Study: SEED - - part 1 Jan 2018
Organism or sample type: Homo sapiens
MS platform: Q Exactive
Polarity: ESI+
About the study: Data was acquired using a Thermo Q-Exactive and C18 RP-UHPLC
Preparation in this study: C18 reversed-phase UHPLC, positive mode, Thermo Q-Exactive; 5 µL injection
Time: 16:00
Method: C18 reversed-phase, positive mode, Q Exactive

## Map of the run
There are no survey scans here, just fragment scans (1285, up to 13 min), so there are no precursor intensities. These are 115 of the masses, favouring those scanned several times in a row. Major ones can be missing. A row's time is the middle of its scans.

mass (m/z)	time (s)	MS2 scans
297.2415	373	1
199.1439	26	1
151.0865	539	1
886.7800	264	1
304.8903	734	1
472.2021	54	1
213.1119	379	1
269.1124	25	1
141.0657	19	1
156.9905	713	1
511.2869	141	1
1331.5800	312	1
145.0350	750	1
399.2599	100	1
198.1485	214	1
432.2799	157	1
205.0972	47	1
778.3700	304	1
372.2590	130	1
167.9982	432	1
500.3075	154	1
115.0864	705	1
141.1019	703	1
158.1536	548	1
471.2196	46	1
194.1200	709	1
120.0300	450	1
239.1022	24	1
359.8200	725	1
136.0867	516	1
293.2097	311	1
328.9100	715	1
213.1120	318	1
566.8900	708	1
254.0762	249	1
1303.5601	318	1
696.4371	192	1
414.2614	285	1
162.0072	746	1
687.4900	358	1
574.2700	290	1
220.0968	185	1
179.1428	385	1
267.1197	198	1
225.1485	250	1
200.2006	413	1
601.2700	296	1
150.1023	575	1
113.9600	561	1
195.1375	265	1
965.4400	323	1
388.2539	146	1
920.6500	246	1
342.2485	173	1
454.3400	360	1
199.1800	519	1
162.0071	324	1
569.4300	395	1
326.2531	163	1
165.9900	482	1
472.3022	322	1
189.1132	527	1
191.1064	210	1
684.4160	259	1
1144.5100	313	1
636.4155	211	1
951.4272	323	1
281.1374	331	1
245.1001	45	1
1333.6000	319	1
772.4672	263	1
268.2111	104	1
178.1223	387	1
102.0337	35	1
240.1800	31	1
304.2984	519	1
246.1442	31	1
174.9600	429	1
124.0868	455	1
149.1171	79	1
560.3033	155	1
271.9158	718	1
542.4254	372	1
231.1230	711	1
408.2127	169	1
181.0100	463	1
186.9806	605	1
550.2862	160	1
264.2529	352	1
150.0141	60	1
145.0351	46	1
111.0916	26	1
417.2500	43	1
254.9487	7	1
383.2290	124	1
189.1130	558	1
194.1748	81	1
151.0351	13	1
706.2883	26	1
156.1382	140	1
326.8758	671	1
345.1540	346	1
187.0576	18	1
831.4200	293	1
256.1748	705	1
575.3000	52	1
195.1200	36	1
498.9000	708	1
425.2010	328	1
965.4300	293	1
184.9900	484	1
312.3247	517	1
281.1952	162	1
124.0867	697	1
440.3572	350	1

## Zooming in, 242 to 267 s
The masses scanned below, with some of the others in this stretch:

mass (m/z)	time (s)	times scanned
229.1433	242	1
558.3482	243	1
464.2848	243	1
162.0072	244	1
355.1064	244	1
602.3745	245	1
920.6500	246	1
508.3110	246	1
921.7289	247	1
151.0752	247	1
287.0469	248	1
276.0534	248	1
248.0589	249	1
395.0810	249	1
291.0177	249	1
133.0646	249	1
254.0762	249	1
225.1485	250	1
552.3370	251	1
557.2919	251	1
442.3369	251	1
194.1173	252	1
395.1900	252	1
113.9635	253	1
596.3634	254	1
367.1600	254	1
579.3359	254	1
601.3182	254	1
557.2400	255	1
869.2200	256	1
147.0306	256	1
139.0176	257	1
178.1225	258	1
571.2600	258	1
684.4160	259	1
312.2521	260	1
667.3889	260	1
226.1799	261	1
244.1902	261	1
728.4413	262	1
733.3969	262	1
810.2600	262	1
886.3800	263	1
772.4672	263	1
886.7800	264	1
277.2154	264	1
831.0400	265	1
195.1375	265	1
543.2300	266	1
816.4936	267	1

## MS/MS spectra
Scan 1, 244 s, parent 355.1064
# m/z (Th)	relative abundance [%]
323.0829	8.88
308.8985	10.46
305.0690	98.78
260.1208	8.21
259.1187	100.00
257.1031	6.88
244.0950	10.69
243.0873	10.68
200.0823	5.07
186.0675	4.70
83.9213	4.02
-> Ion C14H19N4O5S+, likely [M+H]+ of C14H18N4O5S; structure open.
Peak assignments:
200.0823 C11H10N3O+
243.0873 C12H11N4O2+
244.0950 C12H12N4O2+•
257.1031 C13H13N4O2+
259.1187 C13H15N4O2+
305.0690 C13H13N4O3S+

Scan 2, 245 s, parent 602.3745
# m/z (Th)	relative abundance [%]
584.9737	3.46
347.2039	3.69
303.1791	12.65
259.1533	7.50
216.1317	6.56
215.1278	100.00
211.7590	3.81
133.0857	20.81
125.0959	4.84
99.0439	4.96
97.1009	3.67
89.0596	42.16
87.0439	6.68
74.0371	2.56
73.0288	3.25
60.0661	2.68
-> Ion C27H56NO13+, likely [M+NH4]+ of C27H52O13; structure open.
Ranked candidates for C27H52O13 [M+NH4]+:
O=C(O)CCCCCCCC(=O)OCCOCCOCCOCCOCCOCCOCCOCCOCCO (in silico): 15%
O=C(CCCCCCCC(=O)OCCOCCOCCOCCOCCO)OCCOCCOCCOCCO (in silico): 7%
not listed: 78%
Peak assignments:
87.0439 C4H7O2+
89.0596 C4H9O2+
99.0439 C5H7O2+
125.0959 C8H13O+
133.0857 C6H13O3+
215.1278 C11H19O4+
259.1533 C13H23O5+
303.1791 C15H27O6+

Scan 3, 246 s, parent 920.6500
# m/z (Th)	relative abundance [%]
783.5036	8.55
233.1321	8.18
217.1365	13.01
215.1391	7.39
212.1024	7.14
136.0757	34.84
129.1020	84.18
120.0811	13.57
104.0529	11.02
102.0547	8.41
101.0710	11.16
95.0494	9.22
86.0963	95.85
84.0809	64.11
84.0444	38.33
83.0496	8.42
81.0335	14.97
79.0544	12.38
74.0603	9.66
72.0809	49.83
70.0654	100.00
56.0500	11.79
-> Low-mass fragments fit 136.0757 C8H10NO+, 129.1020 C6H13N2O+, 120.0811 C8H10N+, 102.0547 C4H8NO2+, 101.0710 C4H9N2O+, 95.0494 C6H7O+, 86.0963 C5H12N+, 84.0809 C5H10N+, 84.0444 C4H6NO+, 83.0496 C5H7O+, 81.0335 C5H5O+, 79.0544 C6H7+, 74.0603 C3H8NO+, 72.0809 C4H10N+, 70.0654 C4H8N+, 56.0500 C3H6N+.

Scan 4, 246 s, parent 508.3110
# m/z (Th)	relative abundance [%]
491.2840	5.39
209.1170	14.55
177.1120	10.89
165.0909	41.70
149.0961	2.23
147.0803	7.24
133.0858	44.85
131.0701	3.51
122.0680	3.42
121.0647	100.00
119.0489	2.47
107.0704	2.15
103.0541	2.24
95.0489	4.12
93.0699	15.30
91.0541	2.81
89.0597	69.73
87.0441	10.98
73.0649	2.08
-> Likely OCCOCCOCCOCCOCCOCCOCCOCCOCCOc1ccccc1 (C24H42O10, [M+NH4]+).
Ranked candidates for C24H42O10 [M+NH4]+:
OCCOCCOCCOCCOCCOCCOCCOCCOCCOc1ccccc1: 76%
not listed: 24%
Peak assignments:
87.0441 C4H7O2+
89.0597 C4H9O2+
93.0699 C7H9+
95.0489 C6H7O+
121.0647 C8H9O+
133.0858 C6H13O3+
147.0803 C10H11O+
165.0909 C10H13O2+
177.1120 C8H17O4+
209.1170 C12H17O3+
491.2840 C24H43O10+

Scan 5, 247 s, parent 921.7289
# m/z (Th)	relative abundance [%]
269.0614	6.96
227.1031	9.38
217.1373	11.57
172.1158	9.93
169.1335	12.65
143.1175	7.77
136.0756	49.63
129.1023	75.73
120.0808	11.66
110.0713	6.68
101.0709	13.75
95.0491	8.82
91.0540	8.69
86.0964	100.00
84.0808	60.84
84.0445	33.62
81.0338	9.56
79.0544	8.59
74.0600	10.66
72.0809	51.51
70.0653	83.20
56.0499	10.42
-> Low-mass fragments fit 169.1335 C9H17N2O+, 136.0756 C8H10NO+, 129.1023 C6H13N2O+, 120.0808 C8H10N+, 110.0713 C5H8N3+, 101.0709 C4H9N2O+, 95.0491 C6H7O+, 91.0540 C7H7+, 86.0964 C5H12N+, 84.0808 C5H10N+, 84.0445 C4H6NO+, 81.0338 C5H5O+, 79.0544 C6H7+, 74.0600 C3H8NO+, 72.0809 C4H10N+, 70.0653 C4H8N+, 56.0499 C3H6N+.

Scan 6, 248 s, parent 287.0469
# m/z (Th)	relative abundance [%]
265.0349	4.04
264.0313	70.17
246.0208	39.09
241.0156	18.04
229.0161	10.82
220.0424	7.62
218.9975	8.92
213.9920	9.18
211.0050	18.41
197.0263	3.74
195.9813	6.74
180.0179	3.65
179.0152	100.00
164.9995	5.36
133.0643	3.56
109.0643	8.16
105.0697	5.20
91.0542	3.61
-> Reads as iron adduct ion (FeC13H15N2O2+).

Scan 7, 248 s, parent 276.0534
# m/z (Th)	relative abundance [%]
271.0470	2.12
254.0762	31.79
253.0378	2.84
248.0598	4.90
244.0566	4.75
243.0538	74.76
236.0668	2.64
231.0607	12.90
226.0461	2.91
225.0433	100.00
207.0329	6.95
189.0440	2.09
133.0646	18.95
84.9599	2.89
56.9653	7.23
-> Reads as siloxane background ion.

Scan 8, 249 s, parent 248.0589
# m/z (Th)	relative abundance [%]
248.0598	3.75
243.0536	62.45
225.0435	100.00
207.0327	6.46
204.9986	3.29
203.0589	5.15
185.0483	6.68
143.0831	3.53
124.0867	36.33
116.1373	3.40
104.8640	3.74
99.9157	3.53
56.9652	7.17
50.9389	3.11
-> Reads as siloxane background ion.

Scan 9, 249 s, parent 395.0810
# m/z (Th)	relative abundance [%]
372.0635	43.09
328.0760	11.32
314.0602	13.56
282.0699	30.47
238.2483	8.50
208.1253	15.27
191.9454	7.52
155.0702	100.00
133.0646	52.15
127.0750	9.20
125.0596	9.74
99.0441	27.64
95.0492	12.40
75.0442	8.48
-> Low-mass fragments fit 155.0702 C8H11O3+, 127.0750 C7H11O2+, 125.0596 C7H9O2+, 99.0441 C5H7O2+, 95.0492 C6H7O+, 75.0442 C3H7O2+.

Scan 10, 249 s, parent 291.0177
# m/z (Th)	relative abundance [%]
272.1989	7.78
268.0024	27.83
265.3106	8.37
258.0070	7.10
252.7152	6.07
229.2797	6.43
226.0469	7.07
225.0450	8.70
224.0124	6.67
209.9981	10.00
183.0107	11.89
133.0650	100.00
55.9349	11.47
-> Reads as iron adduct ion (FeC13H12N2ONa+).

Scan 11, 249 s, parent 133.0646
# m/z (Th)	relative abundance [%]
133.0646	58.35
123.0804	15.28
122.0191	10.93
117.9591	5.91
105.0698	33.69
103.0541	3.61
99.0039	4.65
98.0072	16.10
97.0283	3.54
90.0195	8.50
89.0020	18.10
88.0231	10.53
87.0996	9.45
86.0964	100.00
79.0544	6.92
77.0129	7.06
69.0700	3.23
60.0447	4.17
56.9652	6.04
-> Neutral losses: CO to 105.0698. Low-mass fragments fit 105.0698 C8H9+, 86.0964 C5H12N+, 79.0544 C6H7+.

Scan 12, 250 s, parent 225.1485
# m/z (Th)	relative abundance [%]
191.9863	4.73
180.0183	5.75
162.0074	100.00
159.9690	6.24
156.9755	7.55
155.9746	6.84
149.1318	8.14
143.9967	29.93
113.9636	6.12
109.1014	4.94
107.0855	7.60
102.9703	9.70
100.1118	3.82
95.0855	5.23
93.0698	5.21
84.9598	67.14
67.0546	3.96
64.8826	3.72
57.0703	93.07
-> Best ion formula, uncertain: C13H21O3+. The call may need more than this one scan. Some main peaks are unassigned, so the spectrum may be mixed.

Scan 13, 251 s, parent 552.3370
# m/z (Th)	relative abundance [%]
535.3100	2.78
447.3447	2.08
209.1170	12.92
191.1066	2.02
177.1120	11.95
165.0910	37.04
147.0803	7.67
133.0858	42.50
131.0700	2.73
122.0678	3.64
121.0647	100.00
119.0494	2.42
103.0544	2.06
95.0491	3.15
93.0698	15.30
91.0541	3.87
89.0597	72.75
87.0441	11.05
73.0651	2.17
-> Likely OCCOCCOCCOCCOCCOCCOCCOCCOCCOCCOc1ccccc1 (C26H46O11, [M+NH4]+).
Ranked candidates for C26H46O11 [M+NH4]+:
OCCOCCOCCOCCOCCOCCOCCOCCOCCOCCOc1ccccc1: 74%
not listed: 26%
Peak assignments:
87.0441 C4H7O2+
89.0597 C4H9O2+
93.0698 C7H9+
121.0647 C8H9O+
133.0858 C6H13O3+
147.0803 C10H11O+
165.0910 C10H13O2+
177.1120 C8H17O4+
209.1170 C12H17O3+

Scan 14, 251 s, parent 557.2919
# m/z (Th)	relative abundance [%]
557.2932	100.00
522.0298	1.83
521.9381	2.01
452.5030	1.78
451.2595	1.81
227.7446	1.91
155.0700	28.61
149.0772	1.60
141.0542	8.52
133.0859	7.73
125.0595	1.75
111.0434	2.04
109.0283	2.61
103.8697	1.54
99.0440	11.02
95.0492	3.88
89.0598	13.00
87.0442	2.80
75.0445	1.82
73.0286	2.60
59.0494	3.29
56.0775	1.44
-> Elutes with scan 13, and the two masses fit one molecule, C26H46O11, as [M+NH4]+ there and [M+Na]+ here. Tentatively OCCOCCOCCOCCOCCOCCOCCOCCOCCOCCOc1ccccc1 (C26H46O11, [M+Na]+). This ion alone may not settle the call.
Peak assignments:
59.0494 C3H7O+
73.0286 C3H5O2+
75.0445 C3H7O2+
87.0442 C4H7O2+
89.0598 C4H9O2+
95.0492 C6H7O+
99.0440 C5H7O2+
109.0283 C6H5O2+
111.0434 C6H7O2+
125.0595 C7H9O2+
133.0859 C6H13O3+
141.0542 C7H9O3+
155.0700 C8H11O3+
557.2932 precursor

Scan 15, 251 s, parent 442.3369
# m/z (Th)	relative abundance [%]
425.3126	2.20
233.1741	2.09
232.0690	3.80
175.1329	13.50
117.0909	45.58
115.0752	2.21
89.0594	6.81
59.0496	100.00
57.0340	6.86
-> Likely PPG (7), CC(O)COC(C)COC(C)COC(C)COC(C)COC(C)COC(C)CO (C21H44O8, [M+NH4]+).
Ranked candidates for C21H44O8 [M+NH4]+:
PPG (7), CC(O)COC(C)COC(C)COC(C)COC(C)COC(C)COC(C)CO: 85%
CC(O)COCC(C)OCC(C)OCC(C)OCC(C)OCC(C)OCC(C)O: 3%
not listed: 12%
Peak assignments:
57.0340 C3H5O+
59.0496 C3H7O+
89.0594 C4H9O2+
117.0909 C6H13O2+
175.1329 C9H19O3+

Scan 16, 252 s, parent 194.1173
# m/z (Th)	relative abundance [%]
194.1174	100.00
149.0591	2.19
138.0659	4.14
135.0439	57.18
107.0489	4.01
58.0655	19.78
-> Tentatively (4-carboxyphenyl)methyl-trimethylazanium, C[N+](C)(C)Cc1ccc(C(=O)O)cc1 (C11H16NO2, [M]+).
Ranked candidates for C11H16NO2 [M]+:
(4-carboxyphenyl)methyl-trimethylazanium, C[N+](C)(C)Cc1ccc(C(=O)O)cc1: 57%
(3-carboxyphenyl)methyl-trimethylazanium, C[N+](C)(C)Cc1cccc(C(=O)O)c1: 6%
not listed: 37%
Peak assignments:
58.0655 C3H8N+
107.0489 C7H7O+
135.0439 C8H7O2+
194.1174 precursor

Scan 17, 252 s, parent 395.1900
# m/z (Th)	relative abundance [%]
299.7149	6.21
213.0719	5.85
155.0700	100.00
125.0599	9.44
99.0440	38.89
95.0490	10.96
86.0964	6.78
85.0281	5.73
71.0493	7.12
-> Ion C17H31O10+, likely [M+H]+ of C17H30O10; structure open. This scan alone may not settle the call.
Peak assignments:
71.0493 C4H7O+
85.0281 C4H5O2+
95.0490 C6H7O+
99.0440 C5H7O2+
125.0599 C7H9O2+
155.0700 C8H11O3+

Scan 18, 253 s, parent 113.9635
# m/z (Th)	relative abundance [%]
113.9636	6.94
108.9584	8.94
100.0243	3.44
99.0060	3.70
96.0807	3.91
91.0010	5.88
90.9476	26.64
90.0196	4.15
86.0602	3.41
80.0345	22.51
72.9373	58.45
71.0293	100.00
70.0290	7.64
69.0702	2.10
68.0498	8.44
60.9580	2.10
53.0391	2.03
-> Reads as iron adduct ion (FeC2H4NO+). This scan alone may not settle the call.

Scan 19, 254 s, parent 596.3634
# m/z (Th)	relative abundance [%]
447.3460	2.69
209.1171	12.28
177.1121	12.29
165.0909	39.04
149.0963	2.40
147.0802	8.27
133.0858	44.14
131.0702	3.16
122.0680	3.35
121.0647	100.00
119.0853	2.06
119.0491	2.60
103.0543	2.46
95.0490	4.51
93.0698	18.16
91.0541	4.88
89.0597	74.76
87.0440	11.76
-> Likely OCCOCCOCCOCCOCCOCCOCCOCCOCCOCCOCCOc1ccccc1 (C28H50O12, [M+NH4]+).
Ranked candidates for C28H50O12 [M+NH4]+:
OCCOCCOCCOCCOCCOCCOCCOCCOCCOCCOCCOc1ccccc1: 77%
not listed: 23%
Peak assignments:
87.0440 C4H7O2+
89.0597 C4H9O2+
91.0541 C7H7+
93.0698 C7H9+
95.0490 C6H7O+
121.0647 C8H9O+
133.0858 C6H13O3+
147.0802 C10H11O+
165.0909 C10H13O2+
177.1121 C8H17O4+
209.1171 C12H17O3+

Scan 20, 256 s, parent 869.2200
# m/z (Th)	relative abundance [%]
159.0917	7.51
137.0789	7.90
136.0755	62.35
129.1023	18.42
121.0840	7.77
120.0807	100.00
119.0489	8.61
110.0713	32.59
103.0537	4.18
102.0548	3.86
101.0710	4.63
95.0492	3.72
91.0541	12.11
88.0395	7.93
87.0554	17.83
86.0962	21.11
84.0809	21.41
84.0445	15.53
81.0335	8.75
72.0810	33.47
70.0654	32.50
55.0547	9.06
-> Low-mass fragments fit 159.0917 C10H11N2+, 136.0755 C8H10NO+, 129.1023 C6H13N2O+, 120.0807 C8H10N+, 110.0713 C5H8N3+, 91.0541 C7H7+, 88.0395 C3H6NO2+, 87.0554 C3H7N2O+, 86.0962 C5H12N+, 84.0809 C5H10N+, 84.0445 C4H6NO+, 81.0335 C5H5O+, 72.0810 C4H10N+, 70.0654 C4H8N+, 55.0547 C4H7+.

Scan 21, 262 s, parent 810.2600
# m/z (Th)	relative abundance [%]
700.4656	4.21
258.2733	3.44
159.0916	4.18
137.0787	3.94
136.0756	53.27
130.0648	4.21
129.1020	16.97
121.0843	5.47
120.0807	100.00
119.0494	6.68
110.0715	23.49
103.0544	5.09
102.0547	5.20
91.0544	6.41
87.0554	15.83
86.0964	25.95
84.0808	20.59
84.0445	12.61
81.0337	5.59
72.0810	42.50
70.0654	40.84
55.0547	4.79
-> Low-mass fragments fit 136.0756 C8H10NO+, 129.1020 C6H13N2O+, 120.0807 C8H10N+, 103.0544 C8H7+, 102.0547 C4H8NO2+, 91.0544 C7H7+, 87.0554 C3H7N2O+, 86.0964 C5H12N+, 84.0808 C5H10N+, 84.0445 C4H6NO+, 81.0337 C5H5O+, 72.0810 C4H10N+, 70.0654 C4H8N+.

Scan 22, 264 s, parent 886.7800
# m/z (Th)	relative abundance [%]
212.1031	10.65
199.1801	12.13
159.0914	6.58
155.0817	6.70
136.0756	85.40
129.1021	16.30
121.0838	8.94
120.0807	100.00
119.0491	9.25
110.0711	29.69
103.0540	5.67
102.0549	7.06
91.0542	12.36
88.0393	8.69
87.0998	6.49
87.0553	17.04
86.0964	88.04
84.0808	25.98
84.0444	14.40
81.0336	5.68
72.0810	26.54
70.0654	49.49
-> Low-mass fragments fit 159.0914 C10H11N2+, 155.0817 C7H11N2O2+, 136.0756 C8H10NO+, 129.1021 C6H13N2O+, 120.0807 C8H10N+, 110.0711 C5H8N3+, 103.0540 C8H7+, 102.0549 C4H8NO2+, 91.0542 C7H7+, 88.0393 C3H6NO2+, 87.0553 C3H7N2O+, 86.0964 C5H12N+, 84.0808 C5H10N+, 84.0444 C4H6NO+, 81.0336 C5H5O+, 72.0810 C4H10N+, 70.0654 C4H8N+.

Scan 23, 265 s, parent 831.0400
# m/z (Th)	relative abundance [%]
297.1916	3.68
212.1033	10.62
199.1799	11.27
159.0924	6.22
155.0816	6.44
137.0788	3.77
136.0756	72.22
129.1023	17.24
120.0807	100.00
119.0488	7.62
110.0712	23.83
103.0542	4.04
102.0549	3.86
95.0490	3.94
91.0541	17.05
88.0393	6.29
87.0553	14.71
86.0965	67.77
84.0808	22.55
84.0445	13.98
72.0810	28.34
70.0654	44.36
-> Low-mass fragments fit 155.0816 C7H11N2O2+, 136.0756 C8H10NO+, 129.1023 C6H13N2O+, 120.0807 C8H10N+, 110.0712 C5H8N3+, 91.0541 C7H7+, 88.0393 C3H6NO2+, 87.0553 C3H7N2O+, 86.0965 C5H12N+, 84.0808 C5H10N+, 84.0445 C4H6NO+, 72.0810 C4H10N+, 70.0654 C4H8N+.

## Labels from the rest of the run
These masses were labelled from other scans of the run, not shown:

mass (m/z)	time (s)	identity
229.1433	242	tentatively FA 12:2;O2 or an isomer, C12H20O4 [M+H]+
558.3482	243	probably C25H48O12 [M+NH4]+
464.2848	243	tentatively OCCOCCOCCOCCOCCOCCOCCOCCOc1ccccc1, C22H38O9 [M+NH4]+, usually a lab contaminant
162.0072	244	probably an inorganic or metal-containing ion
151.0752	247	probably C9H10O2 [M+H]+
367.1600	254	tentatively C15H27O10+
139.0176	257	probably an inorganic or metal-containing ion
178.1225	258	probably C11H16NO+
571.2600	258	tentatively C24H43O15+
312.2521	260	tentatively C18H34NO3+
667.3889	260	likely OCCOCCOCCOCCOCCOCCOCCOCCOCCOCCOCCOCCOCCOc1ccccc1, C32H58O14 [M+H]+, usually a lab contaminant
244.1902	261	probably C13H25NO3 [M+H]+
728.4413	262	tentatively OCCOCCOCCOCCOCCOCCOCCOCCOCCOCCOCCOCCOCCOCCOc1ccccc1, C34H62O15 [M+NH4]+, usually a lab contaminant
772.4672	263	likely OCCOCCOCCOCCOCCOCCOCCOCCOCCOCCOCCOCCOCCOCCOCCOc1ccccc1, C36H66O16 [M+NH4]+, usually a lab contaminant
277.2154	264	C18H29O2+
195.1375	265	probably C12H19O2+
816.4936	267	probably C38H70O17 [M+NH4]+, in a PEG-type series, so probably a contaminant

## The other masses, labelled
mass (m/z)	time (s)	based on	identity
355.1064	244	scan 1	probably C14H18N4O5S [M+H]+
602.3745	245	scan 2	probably C27H52O13 [M+NH4]+
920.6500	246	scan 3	not assigned
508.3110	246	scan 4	likely OCCOCCOCCOCCOCCOCCOCCOCCOCCOc1ccccc1, C24H42O10 [M+NH4]+, usually a lab contaminant
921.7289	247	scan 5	not assigned
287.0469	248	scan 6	probably an iron adduct ion
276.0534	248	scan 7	probably a siloxane background ion
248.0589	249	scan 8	probably a siloxane background ion
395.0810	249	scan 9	not assigned
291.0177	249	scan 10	probably an iron adduct ion
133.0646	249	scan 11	not assigned
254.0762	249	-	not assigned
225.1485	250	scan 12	tentatively C13H21O3+ (the spectrum may be mixed)
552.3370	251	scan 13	likely OCCOCCOCCOCCOCCOCCOCCOCCOCCOCCOc1ccccc1, C26H46O11 [M+NH4]+, usually a lab contaminant
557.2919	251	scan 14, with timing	probably [M+Na]+ of the molecule that gives 552.3370 (likely OCCOCCOCCOCCOCCOCCOCCOCCOCCOCCOc1ccccc1), usually a lab contaminant
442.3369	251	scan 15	likely PPG (7), C21H44O8 [M+NH4]+, usually a lab contaminant
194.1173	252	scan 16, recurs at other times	tentatively (4-carboxyphenyl)methyl-trimethylazanium, C11H16NO2 [M]+, usually a lab contaminant (perhaps background, or a peak's tail)
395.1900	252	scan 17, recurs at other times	probably C17H30O10 [M+H]+ (perhaps background, or a peak's tail)
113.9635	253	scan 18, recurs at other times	probably an iron adduct ion (perhaps background, or a peak's tail)
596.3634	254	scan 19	likely OCCOCCOCCOCCOCCOCCOCCOCCOCCOCCOCCOc1ccccc1, C28H50O12 [M+NH4]+, usually a lab contaminant
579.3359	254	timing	probably [M+H]+ of the molecule that gives 596.3634 (likely OCCOCCOCCOCCOCCOCCOCCOCCOCCOCCOCCOc1ccccc1), usually a lab contaminant
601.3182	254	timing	probably [M+Na]+ of the molecule that gives 596.3634 (likely OCCOCCOCCOCCOCCOCCOCCOCCOCCOCCOCCOc1ccccc1), usually a lab contaminant
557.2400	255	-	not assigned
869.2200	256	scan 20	not assigned
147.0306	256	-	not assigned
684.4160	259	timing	probably [M+NH4]+ of the molecule that gives 667.3889 (C32H58O14), usually a lab contaminant
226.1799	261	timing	probably [M+H-H2O]+ of the molecule that gives 244.1902 (C13H25NO3)
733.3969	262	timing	probably [M+Na]+ of the molecule that gives 728.4413 (C34H62O15), usually a lab contaminant
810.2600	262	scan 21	not assigned
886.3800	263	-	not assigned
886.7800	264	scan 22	not assigned
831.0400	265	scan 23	not assigned
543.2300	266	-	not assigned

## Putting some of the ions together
- At 251 s, 2 masses probably come from one molecule, likely OCCOCCOCCOCCOCCOCCOCCOCCOCCOCCOc1ccccc1 (C26H46O11), usually a lab contaminant: 552.3370 [M+NH4]+ and 557.2919 [M+Na]+.
- At 254 s, 3 masses probably come from one molecule, likely OCCOCCOCCOCCOCCOCCOCCOCCOCCOCCOCCOc1ccccc1 (C28H50O12), usually a lab contaminant: 596.3634 [M+NH4]+, 579.3359 [M+H]+ and 601.3182 [M+Na]+.
- At 260 s, 2 masses probably come from one molecule, likely OCCOCCOCCOCCOCCOCCOCCOCCOCCOCCOCCOCCOCCOc1ccccc1 (C32H58O14), usually a lab contaminant: 667.3889 [M+H]+ and 684.4160 [M+NH4]+.
- At 261 s, 2 masses probably come from one molecule, C13H25NO3: 244.1902 [M+H]+ and 226.1799 [M+H-H2O]+.
- At 262 s, 2 masses probably come from one molecule, tentatively OCCOCCOCCOCCOCCOCCOCCOCCOCCOCCOCCOCCOCCOCCOc1ccccc1 (C34H62O15), usually a lab contaminant: 728.4413 [M+NH4]+ and 733.3969 [M+Na]+.